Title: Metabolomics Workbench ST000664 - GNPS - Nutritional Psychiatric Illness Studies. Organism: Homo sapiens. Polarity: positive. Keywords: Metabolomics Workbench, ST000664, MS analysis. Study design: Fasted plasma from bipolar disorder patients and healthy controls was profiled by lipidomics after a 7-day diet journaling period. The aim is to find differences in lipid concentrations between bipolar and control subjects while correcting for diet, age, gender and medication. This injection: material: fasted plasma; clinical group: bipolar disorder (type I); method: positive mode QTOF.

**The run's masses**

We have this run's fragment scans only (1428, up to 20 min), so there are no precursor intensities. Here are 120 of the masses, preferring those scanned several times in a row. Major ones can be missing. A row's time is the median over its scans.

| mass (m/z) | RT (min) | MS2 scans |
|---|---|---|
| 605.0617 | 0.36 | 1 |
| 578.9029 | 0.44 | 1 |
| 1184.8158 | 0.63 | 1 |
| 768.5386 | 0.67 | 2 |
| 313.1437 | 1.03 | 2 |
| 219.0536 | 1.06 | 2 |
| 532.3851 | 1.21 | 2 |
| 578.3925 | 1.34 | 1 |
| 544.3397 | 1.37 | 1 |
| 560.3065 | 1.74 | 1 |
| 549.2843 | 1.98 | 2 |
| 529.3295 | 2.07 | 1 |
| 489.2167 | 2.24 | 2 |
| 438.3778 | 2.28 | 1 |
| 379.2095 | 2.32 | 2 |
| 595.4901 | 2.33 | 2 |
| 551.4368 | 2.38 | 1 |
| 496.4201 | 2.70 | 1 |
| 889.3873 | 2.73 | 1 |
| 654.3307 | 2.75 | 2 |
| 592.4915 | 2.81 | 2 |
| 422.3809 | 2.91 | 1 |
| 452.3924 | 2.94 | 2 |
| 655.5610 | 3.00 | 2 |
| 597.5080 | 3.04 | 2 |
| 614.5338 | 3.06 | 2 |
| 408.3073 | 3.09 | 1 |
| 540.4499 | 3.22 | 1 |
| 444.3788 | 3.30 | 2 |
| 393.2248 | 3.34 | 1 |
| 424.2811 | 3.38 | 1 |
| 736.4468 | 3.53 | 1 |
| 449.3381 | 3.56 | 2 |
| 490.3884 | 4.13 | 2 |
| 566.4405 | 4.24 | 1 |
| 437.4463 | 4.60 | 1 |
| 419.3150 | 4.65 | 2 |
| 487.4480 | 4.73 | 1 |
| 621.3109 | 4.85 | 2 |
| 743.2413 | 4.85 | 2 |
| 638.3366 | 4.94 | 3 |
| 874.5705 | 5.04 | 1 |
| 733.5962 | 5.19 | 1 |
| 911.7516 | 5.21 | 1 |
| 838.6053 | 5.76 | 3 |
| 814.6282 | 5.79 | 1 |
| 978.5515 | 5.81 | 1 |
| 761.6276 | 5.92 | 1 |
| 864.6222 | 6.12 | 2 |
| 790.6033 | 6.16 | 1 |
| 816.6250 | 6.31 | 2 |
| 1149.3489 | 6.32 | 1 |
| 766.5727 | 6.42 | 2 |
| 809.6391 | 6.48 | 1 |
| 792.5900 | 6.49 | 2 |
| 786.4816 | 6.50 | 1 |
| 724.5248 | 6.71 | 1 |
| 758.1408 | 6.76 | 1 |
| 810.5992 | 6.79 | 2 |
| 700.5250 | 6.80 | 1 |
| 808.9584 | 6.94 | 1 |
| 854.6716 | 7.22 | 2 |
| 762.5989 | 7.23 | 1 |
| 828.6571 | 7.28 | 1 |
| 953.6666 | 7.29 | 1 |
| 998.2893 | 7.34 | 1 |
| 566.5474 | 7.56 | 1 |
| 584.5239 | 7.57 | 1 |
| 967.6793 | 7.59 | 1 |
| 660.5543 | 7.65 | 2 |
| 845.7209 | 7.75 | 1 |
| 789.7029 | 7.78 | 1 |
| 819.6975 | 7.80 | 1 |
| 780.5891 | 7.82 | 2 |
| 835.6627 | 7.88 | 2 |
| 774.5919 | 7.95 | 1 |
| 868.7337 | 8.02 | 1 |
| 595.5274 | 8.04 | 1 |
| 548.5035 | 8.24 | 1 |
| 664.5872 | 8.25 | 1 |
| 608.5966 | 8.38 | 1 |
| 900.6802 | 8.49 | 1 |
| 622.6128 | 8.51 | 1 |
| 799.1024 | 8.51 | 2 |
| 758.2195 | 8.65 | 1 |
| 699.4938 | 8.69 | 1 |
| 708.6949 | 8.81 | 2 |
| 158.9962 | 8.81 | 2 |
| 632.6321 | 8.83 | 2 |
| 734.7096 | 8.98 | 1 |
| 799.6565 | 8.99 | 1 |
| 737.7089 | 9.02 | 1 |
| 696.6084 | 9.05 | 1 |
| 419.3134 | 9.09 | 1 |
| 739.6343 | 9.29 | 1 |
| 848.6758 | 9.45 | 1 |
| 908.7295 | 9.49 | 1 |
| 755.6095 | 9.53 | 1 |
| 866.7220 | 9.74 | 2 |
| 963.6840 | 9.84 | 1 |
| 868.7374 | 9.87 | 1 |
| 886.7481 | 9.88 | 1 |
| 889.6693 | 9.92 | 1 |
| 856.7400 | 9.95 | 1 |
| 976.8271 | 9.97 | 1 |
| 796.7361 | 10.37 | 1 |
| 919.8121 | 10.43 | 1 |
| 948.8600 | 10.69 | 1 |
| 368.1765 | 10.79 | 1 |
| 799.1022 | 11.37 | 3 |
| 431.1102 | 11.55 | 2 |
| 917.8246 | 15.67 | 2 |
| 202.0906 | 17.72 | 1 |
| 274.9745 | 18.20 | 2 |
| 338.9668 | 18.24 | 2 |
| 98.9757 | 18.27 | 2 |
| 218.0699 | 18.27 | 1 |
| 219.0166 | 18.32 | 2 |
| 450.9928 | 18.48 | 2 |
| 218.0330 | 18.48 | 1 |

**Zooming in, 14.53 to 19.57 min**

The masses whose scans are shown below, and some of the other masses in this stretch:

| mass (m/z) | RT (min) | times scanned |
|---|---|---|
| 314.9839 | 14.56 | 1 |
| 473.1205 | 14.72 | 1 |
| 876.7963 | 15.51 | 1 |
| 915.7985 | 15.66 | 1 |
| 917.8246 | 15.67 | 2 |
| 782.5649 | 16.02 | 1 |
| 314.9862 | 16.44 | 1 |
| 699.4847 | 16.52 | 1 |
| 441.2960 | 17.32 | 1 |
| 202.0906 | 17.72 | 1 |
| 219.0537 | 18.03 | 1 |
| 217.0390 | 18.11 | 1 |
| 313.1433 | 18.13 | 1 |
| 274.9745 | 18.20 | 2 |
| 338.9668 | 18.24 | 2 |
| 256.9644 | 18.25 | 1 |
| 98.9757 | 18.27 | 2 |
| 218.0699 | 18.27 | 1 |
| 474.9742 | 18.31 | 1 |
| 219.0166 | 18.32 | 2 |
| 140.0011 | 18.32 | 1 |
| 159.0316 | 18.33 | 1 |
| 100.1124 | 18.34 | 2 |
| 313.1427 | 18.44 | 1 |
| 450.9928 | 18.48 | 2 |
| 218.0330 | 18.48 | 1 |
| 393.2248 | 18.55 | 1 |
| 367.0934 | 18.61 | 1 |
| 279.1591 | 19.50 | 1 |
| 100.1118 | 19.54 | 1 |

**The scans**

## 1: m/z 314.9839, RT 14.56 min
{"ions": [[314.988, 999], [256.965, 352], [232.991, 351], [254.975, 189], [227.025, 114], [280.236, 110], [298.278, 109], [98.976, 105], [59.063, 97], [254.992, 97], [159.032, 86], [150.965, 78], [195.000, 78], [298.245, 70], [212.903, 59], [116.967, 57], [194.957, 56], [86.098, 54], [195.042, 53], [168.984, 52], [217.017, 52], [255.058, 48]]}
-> Small ions: 86.098 C5H12N+.

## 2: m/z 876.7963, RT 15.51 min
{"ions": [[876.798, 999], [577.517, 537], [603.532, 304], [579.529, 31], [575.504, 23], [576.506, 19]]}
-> triacylglycerol; TG 52:2; C55H102O6; [M+NH4]+. Sum composition; the individual chains are not resolved.
Peak formulas, by exact mass:
m/z 876.798 precursor
m/z 603.532 C39H71O4+
m/z 577.517 C37H69O4+
m/z 575.504 C37H67O4+

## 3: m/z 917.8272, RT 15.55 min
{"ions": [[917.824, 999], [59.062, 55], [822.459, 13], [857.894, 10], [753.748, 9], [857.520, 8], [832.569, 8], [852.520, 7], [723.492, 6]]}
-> The ion is C57H109N2O6+. This ion alone may not settle the call.

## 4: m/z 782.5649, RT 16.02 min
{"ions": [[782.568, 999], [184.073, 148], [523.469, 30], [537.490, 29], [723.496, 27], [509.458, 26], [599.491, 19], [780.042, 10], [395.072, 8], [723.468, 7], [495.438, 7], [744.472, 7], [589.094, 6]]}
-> Best ion formula, uncertain: C42H82NNaO8P+.
Peak formulas, by exact mass:
m/z 782.568 precursor
m/z 723.496 C39H73NaO8P+ (C3H9N lost)
m/z 523.469 C31H64NaO4+
m/z 495.438 C29H60NaO4+

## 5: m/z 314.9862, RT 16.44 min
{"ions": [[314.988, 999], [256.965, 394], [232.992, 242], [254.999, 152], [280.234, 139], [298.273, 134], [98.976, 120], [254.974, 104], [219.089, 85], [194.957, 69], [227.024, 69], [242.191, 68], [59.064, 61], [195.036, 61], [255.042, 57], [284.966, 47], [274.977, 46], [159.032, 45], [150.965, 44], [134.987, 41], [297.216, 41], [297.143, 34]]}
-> Likely metal adduct ion.

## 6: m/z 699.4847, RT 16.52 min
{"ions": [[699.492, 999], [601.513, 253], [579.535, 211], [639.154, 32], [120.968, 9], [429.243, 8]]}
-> Formula candidates: C39H73O6P2+, score 0.13.

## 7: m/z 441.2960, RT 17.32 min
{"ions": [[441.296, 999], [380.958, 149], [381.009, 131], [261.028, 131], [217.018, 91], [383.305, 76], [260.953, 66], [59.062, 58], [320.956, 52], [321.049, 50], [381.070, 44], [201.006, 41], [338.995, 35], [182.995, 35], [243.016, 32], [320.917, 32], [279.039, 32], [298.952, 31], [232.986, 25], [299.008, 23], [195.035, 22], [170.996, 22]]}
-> Best ion formula, uncertain: C26H42NaO4+. This ion alone may not settle the call.

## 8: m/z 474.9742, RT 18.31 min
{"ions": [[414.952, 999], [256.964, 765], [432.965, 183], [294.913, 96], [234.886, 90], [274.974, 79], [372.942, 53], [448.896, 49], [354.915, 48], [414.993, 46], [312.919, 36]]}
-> Likely inorganic or metal-containing ion. A better scan would help confirm this.

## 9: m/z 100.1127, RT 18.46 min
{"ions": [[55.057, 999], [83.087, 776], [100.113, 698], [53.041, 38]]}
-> The ion is C6H14N+.

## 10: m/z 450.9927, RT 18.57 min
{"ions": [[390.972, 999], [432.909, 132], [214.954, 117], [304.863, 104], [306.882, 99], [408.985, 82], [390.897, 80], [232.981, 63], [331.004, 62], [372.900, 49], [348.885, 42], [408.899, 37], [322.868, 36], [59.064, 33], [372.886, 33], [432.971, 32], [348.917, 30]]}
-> Likely inorganic or metal-containing ion.

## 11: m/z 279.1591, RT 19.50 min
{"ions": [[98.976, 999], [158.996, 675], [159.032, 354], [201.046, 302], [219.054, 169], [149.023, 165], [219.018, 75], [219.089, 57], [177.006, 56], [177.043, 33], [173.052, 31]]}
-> Likely calcium adduct ion: CaC10H27N2O4+.

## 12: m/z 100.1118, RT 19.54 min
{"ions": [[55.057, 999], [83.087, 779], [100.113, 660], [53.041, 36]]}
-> The ion is C6H14N+.

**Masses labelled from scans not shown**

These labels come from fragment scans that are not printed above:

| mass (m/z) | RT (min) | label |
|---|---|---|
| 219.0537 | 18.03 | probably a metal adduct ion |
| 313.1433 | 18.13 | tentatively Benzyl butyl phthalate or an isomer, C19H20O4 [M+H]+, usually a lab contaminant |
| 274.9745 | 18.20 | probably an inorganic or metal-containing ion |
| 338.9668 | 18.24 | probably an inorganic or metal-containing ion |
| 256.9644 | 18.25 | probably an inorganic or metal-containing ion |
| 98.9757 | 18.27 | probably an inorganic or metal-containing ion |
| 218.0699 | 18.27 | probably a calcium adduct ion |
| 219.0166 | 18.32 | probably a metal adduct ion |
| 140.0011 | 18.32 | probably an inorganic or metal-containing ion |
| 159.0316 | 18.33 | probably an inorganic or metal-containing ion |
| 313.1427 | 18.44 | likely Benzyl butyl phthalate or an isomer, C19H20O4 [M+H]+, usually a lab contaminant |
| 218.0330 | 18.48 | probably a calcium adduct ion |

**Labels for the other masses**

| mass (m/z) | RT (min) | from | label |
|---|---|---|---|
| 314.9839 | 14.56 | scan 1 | unknown |
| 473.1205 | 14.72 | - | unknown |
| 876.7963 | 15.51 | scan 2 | TG 52:2, C55H102O6 [M+NH4]+ |
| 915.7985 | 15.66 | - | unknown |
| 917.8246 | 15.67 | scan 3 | probably C57H109N2O6+ |
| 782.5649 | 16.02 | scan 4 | tentatively C42H82NNaO8P+ |
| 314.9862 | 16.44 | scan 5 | probably a metal adduct ion |
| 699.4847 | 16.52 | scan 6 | unknown |
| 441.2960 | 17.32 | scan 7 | tentatively C26H42NaO4+ |
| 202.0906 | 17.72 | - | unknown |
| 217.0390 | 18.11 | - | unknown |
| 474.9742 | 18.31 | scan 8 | probably an inorganic or metal-containing ion |
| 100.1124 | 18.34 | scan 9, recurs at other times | probably C6H14N+ (perhaps background, or a peak's tail) |
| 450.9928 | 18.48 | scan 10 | probably an inorganic or metal-containing ion |
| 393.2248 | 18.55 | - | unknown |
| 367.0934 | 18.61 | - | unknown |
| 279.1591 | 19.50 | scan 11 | probably a calcium adduct ion |
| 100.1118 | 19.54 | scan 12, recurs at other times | probably C6H14N+ (perhaps background, or a peak's tail) |